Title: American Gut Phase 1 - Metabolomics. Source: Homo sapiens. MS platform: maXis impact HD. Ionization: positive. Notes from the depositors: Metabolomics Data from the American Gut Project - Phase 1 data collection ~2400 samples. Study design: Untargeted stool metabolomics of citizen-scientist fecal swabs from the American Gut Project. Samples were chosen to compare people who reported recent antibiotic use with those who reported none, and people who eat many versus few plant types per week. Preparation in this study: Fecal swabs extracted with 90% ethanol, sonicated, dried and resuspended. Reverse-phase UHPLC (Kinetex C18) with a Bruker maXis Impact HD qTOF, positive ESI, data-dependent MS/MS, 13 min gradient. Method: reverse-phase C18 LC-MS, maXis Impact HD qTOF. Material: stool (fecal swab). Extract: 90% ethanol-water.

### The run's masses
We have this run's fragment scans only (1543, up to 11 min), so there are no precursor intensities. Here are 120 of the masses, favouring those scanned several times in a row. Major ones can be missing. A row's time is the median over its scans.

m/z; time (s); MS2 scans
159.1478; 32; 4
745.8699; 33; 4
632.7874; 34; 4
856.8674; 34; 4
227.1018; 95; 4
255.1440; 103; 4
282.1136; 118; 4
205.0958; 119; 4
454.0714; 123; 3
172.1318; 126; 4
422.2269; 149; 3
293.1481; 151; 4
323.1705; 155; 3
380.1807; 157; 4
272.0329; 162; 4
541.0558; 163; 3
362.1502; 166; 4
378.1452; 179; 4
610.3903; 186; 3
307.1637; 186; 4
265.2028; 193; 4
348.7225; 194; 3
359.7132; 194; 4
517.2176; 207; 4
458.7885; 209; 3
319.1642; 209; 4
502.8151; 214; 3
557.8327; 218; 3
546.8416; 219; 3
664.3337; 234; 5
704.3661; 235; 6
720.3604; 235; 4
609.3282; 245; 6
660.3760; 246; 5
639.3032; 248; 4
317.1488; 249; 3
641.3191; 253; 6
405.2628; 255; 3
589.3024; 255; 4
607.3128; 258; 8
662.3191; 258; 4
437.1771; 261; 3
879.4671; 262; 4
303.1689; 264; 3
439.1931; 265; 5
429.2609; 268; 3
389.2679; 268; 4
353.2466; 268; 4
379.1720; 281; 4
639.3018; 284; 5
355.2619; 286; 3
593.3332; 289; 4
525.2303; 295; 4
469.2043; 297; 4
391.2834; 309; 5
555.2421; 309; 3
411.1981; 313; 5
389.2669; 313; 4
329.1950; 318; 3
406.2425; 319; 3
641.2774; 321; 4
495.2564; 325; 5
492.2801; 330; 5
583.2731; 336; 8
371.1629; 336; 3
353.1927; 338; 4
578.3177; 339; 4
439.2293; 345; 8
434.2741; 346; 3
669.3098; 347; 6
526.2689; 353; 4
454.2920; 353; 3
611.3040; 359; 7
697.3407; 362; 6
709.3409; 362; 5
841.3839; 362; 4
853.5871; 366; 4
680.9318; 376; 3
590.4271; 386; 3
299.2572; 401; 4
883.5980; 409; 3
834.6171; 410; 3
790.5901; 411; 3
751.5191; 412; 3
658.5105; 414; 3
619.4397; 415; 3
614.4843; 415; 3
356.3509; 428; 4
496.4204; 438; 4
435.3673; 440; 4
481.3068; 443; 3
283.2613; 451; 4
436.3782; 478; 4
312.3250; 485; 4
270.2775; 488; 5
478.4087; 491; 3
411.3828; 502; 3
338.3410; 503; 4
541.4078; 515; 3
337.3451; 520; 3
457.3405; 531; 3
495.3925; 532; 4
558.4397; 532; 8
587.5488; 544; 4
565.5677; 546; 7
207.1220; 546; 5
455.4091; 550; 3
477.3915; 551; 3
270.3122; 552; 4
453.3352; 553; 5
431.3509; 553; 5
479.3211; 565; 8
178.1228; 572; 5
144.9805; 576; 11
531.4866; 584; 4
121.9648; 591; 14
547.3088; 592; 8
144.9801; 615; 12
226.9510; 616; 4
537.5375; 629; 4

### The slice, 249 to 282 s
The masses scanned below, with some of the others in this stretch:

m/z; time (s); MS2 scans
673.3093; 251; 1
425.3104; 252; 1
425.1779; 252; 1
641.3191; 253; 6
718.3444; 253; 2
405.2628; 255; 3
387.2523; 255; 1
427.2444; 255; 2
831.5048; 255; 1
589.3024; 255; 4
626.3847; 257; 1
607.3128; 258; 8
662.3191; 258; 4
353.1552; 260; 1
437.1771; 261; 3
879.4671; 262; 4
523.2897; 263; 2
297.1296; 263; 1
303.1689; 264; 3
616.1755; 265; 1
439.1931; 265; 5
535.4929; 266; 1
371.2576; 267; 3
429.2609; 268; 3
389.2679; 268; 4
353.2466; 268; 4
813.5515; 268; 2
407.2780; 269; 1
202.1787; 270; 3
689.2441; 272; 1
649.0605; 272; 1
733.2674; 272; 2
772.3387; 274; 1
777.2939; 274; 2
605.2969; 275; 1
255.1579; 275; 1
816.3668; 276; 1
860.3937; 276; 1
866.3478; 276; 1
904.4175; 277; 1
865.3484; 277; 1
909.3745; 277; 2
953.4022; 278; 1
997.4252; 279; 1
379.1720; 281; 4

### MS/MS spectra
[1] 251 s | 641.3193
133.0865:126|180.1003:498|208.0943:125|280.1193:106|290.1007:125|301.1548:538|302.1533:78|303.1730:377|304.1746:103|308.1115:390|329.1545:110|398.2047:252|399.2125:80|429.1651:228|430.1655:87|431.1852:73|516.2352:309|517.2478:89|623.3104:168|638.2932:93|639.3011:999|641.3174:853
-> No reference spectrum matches. No confident formula. Mass differences fit H2O to 623.3104. By mass alone: 133.0865 C6H13O3+.

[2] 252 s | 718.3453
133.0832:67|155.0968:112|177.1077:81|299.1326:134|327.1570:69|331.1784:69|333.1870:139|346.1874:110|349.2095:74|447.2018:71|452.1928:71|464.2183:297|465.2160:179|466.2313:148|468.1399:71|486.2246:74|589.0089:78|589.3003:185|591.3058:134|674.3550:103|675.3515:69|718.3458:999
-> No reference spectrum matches. No confident formula. Mass differences fit CO2 to 674.3550, C5H7NO3 to 589.3003.

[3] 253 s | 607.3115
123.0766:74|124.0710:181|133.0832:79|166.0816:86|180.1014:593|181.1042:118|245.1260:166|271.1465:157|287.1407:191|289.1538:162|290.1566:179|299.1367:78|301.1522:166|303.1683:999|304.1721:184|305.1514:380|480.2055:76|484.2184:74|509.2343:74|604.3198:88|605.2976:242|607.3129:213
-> Ion formula probably C33H43N4O7+. Class: Tetrapyrroles and derivatives.
Fragment ions:
m/z 123.0766 C3H11N2O3+
m/z 166.0816 C4H12N3O4+
m/z 180.1014 C10H14NO2+
m/z 271.1465 C21H19+
m/z 289.1538 C16H21N2O3+
m/z 299.1367 C17H19N2O3+
m/z 303.1683 C17H23N2O3+
m/z 607.3129 precursor
Structure candidates for C33H42N4O7 [M+H]+, most likely first:
CCC1=C(C)C(Cc2[nH]c(CC34NC(C=C5NC(=O)C(C)C5CC)=C(C)C3(CCC(=O)O)O4)c(CCC(=O)O)c2C)=NC1=O (14%)
CCC1=C(C)C(Cc2[nH]c(CC3=C(CCC(=O)O)C(=CO)C(C=C4NC(=O)C(C)C4CC)N3)c(CCC(=O)O)c2C)=NC1=O (5%)
CCC1C(=Cc2[nH]c(Cc3[nH]c(CC4NC(=O)C(C=CO)=C4C)c(C)c3CCC(=O)O)c(CCC(=O)O)c2C)NC(=O)C1C (4%)
CC=C1C(=O)NC(Cc2[nH]c(Cc3[nH]c(C=C4NC(=O)C(C)C4CC)c(C)c3CCC(=O)O)c(CCC(=O)O)c2C)C1=CO (4%)
C=CC1=C(C)C(Cc2[nH]c(Cc3[nH]c(C=C4NC(=O)C(C)C4CC)c(C)c3CCC(=O)O)c(CCC(=O)O)c2C)N2OC12O (3%)
other (70%)

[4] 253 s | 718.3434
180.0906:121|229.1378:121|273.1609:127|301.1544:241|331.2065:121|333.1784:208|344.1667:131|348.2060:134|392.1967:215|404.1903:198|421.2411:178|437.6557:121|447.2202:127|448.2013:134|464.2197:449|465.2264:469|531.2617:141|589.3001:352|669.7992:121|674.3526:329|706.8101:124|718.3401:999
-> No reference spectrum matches. No confident formula. Mass differences fit CO2 to 674.3526, C5H7NO3 to 589.3001.

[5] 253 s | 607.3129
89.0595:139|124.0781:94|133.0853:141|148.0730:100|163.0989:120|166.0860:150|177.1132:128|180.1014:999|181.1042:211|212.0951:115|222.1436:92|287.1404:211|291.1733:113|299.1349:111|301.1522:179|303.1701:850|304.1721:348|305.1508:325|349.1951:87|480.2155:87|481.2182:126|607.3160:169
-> Ion formula probably C33H43N4O7+.
Fragment ions:
m/z 163.0989 C10H13NO+•
m/z 166.0860 C9H12NO2+
m/z 180.1014 C10H14NO2+
m/z 212.0951 C13H12N2O+•
m/z 222.1436 C8H20N3O4+
m/z 287.1404 C19H17N3+•
m/z 291.1733 C21H23O+
m/z 299.1349 C12H19N4O5+
m/z 301.1522 C14H23NO6+•
m/z 303.1701 C17H23N2O3+
m/z 305.1508 C16H21N2O4+
m/z 480.2155 C31H30NO4+
m/z 481.2182 C28H33O7+
m/z 607.3160 precursor

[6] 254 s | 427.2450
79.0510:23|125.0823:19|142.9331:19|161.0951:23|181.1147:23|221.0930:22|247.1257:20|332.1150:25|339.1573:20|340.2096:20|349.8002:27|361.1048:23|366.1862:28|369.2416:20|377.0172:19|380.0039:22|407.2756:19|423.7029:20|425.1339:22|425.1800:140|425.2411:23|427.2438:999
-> Ion formula probably C24H36NaO5+. A better scan would help confirm this.

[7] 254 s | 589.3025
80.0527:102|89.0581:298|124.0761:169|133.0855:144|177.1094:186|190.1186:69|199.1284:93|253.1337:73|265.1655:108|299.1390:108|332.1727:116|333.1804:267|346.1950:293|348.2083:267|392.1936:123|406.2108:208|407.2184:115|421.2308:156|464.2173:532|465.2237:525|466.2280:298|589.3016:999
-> Likely formula C33H40N4O6 ([M+H]+, ion C33H41N4O6+). A better scan would help confirm this.
Fragment ions:
m/z 124.0761 C7H10NO+
m/z 190.1186 C7H16N3O3+
m/z 253.1337 C16H17N2O+
m/z 299.1390 C17H19N2O3+
m/z 332.1727 C18H24N2O4+•
m/z 333.1804 C18H25N2O4+
m/z 346.1950 C15H28N3O6+
m/z 392.1936 C20H28N2O6+•
m/z 406.2108 C24H28N3O3+
m/z 421.2308 C22H33N2O6+
m/z 464.2173 C26H30N3O5+
m/z 465.2237 C28H33O6+
m/z 589.3016 precursor

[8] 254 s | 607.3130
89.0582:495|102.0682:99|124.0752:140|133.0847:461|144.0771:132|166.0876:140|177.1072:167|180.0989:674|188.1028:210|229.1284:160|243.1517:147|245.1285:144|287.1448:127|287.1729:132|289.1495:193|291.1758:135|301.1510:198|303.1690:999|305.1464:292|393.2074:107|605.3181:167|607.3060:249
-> Ion formula probably C33H43N4O7+.
Fragment ions:
m/z 124.0752 C7H10NO+
m/z 144.0771 C5H10N3O2+
m/z 188.1028 C7H14N3O3+
m/z 229.1284 C9H17N4O3+
m/z 245.1285 C14H17N2O2+
m/z 289.1495 C11H21N4O5+
m/z 301.1510 C12H21N4O5+
m/z 303.1690 C17H23N2O3+
m/z 607.3060 precursor
Structure candidates for C33H42N4O7 [M+H]+, most likely first:
CCC1=C(C)C(Cc2[nH]c(CC34NC(C=C5NC(=O)C(C)C5CC)=C(C)C3(CCC(=O)O)O4)c(CCC(=O)O)c2C)=NC1=O (6%)
CC=C1C(=O)NC(Cc2[nH]c(Cc3[nH]c(C=C4NC(=O)C(C)C4CC)c(C)c3CCC(=O)O)c(CCC(=O)O)c2C)C1=CO (3%)
CCC1=C(C)C(Cc2[nH]c(CC3=C(CCC(=O)O)C(=CO)C(C=C4NC(=O)C(C)C4CC)N3)c(CCC(=O)O)c2C)=NC1=O (3%)
C=CC1=C(C)C(Cc2[nH]c(Cc3[nH]c(C=C4NC(=O)C(C)C4CC)c(C)c3CCC(=O)O)c(CCC(=O)O)c2C)N2OC12O (3%)
other (85%)

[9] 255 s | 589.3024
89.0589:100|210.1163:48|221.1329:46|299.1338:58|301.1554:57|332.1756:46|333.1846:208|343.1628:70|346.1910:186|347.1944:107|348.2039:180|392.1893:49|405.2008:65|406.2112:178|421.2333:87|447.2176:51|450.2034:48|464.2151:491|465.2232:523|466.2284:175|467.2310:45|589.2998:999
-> Likely formula C33H40N4O6 ([M+H]+, ion C33H41N4O6+).
Fragment ions:
m/z 221.1329 C17H17+
m/z 299.1338 C12H19N4O5+
m/z 301.1554 C17H21N2O3+
m/z 332.1756 C21H22N3O+
m/z 333.1846 C23H25O2+
m/z 343.1628 C19H23N2O4+
m/z 346.1910 C22H24N3O+
m/z 347.1944 C19H27N2O4+
m/z 348.2039 C19H28N2O4+•
m/z 405.2008 C21H29N2O6+
m/z 406.2112 C24H28N3O3+
m/z 421.2333 C22H33N2O6+
m/z 447.2176 C28H31O5+
m/z 464.2151 C26H30N3O5+
m/z 465.2232 C26H31N3O5+•
m/z 589.2998 precursor
Structure candidates for C33H40N4O6 [M+H]+, most likely first:
CC=C1C(=CC2=NC(=Cc3[nH]c(CC4NC(=O)C(CC)=C4C)c(C)c3CCC(=O)O)C(CCC(=O)O)=C2C)NC(=O)C1C (in silico) (13%)
other (87%)

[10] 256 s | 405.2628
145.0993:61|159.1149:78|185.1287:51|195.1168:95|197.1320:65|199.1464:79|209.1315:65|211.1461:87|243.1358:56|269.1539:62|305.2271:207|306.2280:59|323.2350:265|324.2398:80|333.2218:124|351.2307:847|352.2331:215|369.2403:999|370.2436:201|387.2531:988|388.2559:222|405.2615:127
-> Level 2: 3a-7,12-diketo-cholanic-acid | C24H36O5 | [M+H]+ | CC(CCC(=O)O)C1CCC2C3C(=O)CC4CC(O)CCC4(C)C3CC(=O)C12C.
Fragment ions:
m/z 195.1168 C15H15+
m/z 197.1320 C15H17+
m/z 305.2271 C23H29+
m/z 323.2350 C23H31O+
m/z 333.2218 C24H29O+
m/z 351.2307 C24H31O2+
m/z 369.2403 C24H33O3+
m/z 387.2531 C24H35O4+
m/z 405.2615 precursor

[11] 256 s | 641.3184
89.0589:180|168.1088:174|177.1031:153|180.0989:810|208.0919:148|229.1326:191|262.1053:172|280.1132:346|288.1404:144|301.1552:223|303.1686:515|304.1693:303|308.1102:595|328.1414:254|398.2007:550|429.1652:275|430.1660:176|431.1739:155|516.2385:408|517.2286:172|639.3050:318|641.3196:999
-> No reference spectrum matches. Formula candidates: C33H45N4O9+, score 0.15. By mass alone: 89.0589 C4H9O2+.

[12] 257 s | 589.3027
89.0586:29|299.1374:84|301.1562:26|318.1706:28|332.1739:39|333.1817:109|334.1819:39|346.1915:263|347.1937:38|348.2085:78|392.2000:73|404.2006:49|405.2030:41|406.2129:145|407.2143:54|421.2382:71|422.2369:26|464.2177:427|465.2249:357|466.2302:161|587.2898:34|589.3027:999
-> Likely formula C33H40N4O6 ([M+H]+, ion C33H41N4O6+).
Fragment ions:
m/z 299.1374 C17H19N2O3+
m/z 318.1706 C18H24NO4+
m/z 332.1739 C21H22N3O+
m/z 333.1817 C18H25N2O4+
m/z 346.1915 C22H24N3O+
m/z 392.2000 C28H26NO+
m/z 406.2129 C24H28N3O3+
m/z 464.2177 C26H30N3O5+
m/z 465.2249 C28H33O6+
m/z 589.3027 precursor
Structure candidates for C33H40N4O6 [M+H]+, most likely first:
CC=C1C(=CC2=NC(=Cc3[nH]c(CC4NC(=O)C(CC)=C4C)c(C)c3CCC(=O)O)C(CCC(=O)O)=C2C)NC(=O)C1C (in silico) (13%)
other (87%)

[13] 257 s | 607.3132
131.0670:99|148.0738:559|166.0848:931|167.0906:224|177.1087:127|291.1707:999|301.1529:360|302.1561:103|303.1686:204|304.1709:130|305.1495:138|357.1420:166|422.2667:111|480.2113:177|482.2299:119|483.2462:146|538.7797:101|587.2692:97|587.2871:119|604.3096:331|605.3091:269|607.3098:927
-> Ion formula probably C33H43N4O7+. A better scan would help confirm this.
Fragment ions:
m/z 148.0738 C7H8N4+•
m/z 166.0848 C7H10N4O+•
m/z 291.1707 C16H23N2O3+
m/z 301.1529 C17H21N2O3+
m/z 303.1686 C17H23N2O3+
m/z 305.1495 C16H21N2O4+
m/z 480.2113 C26H30N3O6+
m/z 483.2462 C27H35N2O6+
m/z 607.3098 precursor

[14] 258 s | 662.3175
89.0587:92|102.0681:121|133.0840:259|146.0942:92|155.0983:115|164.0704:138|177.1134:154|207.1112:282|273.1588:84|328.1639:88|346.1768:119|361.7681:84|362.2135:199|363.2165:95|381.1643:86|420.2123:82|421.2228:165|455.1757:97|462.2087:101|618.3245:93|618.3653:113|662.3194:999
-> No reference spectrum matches. No confident formula. Mass differences fit CO2 to 618.3245. By mass alone: 89.0587 C4H9O2+.

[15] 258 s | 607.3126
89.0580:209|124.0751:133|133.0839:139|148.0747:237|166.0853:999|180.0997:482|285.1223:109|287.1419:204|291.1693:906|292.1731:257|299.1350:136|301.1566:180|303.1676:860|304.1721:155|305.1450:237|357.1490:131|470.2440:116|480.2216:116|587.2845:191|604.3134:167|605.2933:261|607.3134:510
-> Ion formula probably C33H43N4O7+.
Fragment ions:
m/z 124.0751 C7H10NO+
m/z 148.0747 C9H10NO+
m/z 166.0853 C9H12NO2+
m/z 285.1223 C16H17N2O3+
m/z 287.1419 C21H19O+
m/z 291.1693 C16H23N2O3+
m/z 299.1350 C12H19N4O5+
m/z 305.1450 C11H21N4O6+
m/z 357.1490 C24H21O3+
m/z 470.2440 C29H32N3O3+
m/z 480.2216 C27H32N2O6+•
m/z 607.3134 precursor
Structure candidates for C33H42N4O7 [M+H]+, most likely first:
CCC1=C(C)C(Cc2[nH]c(CC34NC(C=C5NC(=O)C(C)C5CC)=C(C)C3(CCC(=O)O)O4)c(CCC(=O)O)c2C)=NC1=O (8%)
CCC1C(=Cc2[nH]c(Cc3[nH]c(CC4NC(=O)C(C=CO)=C4C)c(C)c3CCC(=O)O)c(CCC(=O)O)c2C)NC(=O)C1C (4%)
CCC1=C(C)C(Cc2[nH]c(CC3=C(CCC(=O)O)C(=CO)C(C=C4NC(=O)C(C)C4CC)N3)c(CCC(=O)O)c2C)=NC1=O (4%)
CC=C1C(=O)NC(Cc2[nH]c(Cc3[nH]c(C=C4NC(=O)C(C)C4CC)c(C)c3CCC(=O)O)c(CCC(=O)O)c2C)C1=CO (3%)
CCC1=C(C)C(Cc2[nH]c(Cc3[nH]c(C=C4NC(=O)C(C)C4CC)c(C)c3CCC(=O)O)c(CCC(=O)O)c2CO)=NC1=O (3%)
other (78%)

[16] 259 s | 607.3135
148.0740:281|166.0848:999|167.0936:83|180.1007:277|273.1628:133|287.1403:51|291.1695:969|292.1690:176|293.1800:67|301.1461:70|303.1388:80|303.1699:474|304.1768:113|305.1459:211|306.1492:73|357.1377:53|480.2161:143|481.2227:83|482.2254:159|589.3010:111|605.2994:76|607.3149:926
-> Ion formula probably C33H43N4O7+. Class: Tetrapyrroles and derivatives.
Fragment ions:
m/z 148.0740 C7H8N4+•
m/z 166.0848 C7H10N4O+•
m/z 180.1007 C10H14NO2+
m/z 273.1628 C21H21+
m/z 291.1695 C16H23N2O3+
m/z 292.1690 C20H22NO+
m/z 293.1800 C11H25N4O5+
m/z 303.1388 C21H19O2+
m/z 303.1699 C17H23N2O3+
m/z 305.1459 C11H21N4O6+
m/z 357.1377 C14H21N4O7+
m/z 480.2161 C31H30NO4+
m/z 481.2227 C28H33O7+
m/z 482.2254 C26H32N3O6+
m/z 589.3010 C33H41N4O6+
m/z 607.3149 precursor

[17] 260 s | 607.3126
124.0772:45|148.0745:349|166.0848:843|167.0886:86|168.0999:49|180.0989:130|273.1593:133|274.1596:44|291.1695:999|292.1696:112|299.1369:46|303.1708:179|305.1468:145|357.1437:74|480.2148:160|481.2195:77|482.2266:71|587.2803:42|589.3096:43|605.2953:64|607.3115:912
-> Ion formula probably C33H43N4O7+.
Fragment ions:
m/z 148.0745 C9H10NO+
m/z 166.0848 C7H10N4O+•
m/z 273.1593 C16H21N2O2+
m/z 274.1596 C20H20N+
m/z 291.1695 C16H23N2O3+
m/z 292.1696 C20H22NO+
m/z 299.1369 C17H19N2O3+
m/z 303.1708 C17H23N2O3+
m/z 357.1437 C19H21N2O5+
m/z 482.2266 C26H32N3O6+
m/z 607.3115 precursor

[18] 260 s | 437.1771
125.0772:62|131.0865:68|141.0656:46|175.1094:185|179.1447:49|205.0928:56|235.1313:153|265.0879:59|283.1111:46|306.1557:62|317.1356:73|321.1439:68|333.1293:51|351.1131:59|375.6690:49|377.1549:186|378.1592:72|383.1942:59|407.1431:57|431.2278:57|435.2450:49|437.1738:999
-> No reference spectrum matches. No confident formula. Mass differences fit C2H4O2 to 377.1549. By mass alone: 141.0656 C6H9N2O2+.

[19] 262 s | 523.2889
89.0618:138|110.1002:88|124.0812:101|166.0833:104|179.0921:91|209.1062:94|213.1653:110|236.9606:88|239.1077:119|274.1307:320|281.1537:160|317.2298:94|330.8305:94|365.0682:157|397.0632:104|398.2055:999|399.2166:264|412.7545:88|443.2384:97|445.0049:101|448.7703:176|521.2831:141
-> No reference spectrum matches. No confident formula.

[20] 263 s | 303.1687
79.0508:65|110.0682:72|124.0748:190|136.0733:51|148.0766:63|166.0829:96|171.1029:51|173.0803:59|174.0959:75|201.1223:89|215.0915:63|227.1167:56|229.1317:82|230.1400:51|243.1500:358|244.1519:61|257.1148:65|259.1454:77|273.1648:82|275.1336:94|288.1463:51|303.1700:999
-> Ion formula probably C17H23N2O3+. A better scan would help confirm this.

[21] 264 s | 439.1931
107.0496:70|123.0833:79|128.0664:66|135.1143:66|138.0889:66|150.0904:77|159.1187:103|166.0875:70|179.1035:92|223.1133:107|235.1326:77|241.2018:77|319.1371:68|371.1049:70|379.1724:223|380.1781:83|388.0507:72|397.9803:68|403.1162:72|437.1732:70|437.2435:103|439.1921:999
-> Ion formula probably C20H32NaO9+. A better scan would help confirm this.

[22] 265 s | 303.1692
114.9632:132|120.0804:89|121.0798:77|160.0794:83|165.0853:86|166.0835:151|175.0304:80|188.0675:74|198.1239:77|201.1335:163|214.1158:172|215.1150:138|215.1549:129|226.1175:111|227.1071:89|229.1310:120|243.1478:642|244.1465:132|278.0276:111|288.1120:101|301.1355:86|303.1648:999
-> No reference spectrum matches. Formula candidates: C17H23N2O3+, score 0.10. Mass differences fit C2H4O2 to 243.1478. By mass alone: 120.0804 C8H10N+.

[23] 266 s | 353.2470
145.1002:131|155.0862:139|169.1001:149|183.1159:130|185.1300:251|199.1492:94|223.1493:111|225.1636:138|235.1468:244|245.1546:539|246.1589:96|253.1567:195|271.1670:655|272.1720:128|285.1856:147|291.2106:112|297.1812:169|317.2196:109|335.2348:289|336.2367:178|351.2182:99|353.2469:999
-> Ion formula C24H33O2+; adduct and structure open.
Fragment ions:
m/z 145.1002 C11H13+
m/z 155.0862 C12H11+
m/z 169.1001 C13H13+
m/z 183.1159 C14H15+
m/z 225.1636 C17H21+
m/z 235.1468 C18H19+
m/z 245.1546 C16H21O2+
m/z 253.1567 C18H21O+
m/z 285.1856 C19H25O2+
m/z 291.2106 C22H27+
m/z 335.2348 C24H31O+
m/z 353.2469 precursor

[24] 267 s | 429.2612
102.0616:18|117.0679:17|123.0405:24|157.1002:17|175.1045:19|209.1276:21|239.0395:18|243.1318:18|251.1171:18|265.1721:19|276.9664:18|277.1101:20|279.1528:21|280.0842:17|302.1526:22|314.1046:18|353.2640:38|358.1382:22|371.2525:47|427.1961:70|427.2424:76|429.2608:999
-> Ion formula probably C24H38NaO5+.

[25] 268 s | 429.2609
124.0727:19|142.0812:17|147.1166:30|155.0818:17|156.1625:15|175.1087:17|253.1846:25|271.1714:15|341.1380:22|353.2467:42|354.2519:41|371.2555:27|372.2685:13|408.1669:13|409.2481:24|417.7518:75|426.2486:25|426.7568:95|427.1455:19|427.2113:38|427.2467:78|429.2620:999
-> Ion formula probably C24H38NaO5+.

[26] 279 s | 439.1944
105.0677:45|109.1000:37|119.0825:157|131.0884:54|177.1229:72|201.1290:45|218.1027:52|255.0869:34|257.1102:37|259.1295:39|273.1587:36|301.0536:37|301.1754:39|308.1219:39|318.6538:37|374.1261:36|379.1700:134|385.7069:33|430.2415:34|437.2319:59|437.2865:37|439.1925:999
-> Ion formula probably C20H32NaO9+.

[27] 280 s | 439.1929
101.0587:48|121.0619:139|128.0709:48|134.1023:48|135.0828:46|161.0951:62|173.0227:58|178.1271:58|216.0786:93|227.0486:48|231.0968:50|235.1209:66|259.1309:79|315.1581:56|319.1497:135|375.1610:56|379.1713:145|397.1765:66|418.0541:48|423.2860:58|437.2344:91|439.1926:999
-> Ion formula probably C20H32NaO9+. A better scan would help confirm this.

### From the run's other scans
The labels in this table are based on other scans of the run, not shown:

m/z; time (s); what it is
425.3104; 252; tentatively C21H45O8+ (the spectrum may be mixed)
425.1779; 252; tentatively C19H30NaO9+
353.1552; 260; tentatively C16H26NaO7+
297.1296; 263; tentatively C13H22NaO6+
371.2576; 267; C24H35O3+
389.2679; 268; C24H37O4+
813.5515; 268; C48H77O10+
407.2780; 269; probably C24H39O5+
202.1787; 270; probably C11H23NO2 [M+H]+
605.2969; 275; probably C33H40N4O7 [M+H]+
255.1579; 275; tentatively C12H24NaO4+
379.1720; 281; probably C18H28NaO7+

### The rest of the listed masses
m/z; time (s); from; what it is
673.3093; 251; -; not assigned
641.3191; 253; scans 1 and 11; not assigned
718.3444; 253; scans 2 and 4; not assigned
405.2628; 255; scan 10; putatively 3a-7,12-diketo-cholanic-acid, C24H36O5 [M+H]+
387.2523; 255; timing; probably [M+H-H2O]+ of the molecule that gives 405.2628 (putatively 3a-7,12-diketo-cholanic-acid)
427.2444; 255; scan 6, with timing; probably [M+Na]+ of the molecule that gives 405.2628 (putatively 3a-7,12-diketo-cholanic-acid)
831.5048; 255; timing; probably [2M+Na]+ of the molecule that gives 405.2628 (putatively 3a-7,12-diketo-cholanic-acid)
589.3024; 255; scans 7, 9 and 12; probably C33H40N4O6 [M+H]+
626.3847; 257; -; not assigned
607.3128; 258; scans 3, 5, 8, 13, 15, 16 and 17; tentatively C33H43N4O7+
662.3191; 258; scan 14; not assigned
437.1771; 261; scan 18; not assigned
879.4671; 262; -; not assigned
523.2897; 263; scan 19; not assigned
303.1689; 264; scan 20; tentatively C17H23N2O3+
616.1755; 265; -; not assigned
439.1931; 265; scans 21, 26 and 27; tentatively C20H32NaO9+
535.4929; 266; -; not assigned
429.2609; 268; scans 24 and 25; tentatively C24H38NaO5+
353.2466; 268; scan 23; C24H33O2+
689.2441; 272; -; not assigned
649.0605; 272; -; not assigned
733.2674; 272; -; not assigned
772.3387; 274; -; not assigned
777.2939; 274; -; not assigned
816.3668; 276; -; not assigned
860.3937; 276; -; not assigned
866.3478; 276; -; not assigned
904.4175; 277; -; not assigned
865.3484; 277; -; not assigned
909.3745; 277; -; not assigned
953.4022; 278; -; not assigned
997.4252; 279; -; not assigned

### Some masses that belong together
- At 255 s, 4 masses probably come from one molecule, putatively 3a-7,12-diketo-cholanic-acid (C24H36O5): 405.2628 [M+H]+, 427.2444 [M+Na]+, 387.2523 [M+H-H2O]+ and 831.5048 [2M+Na]+.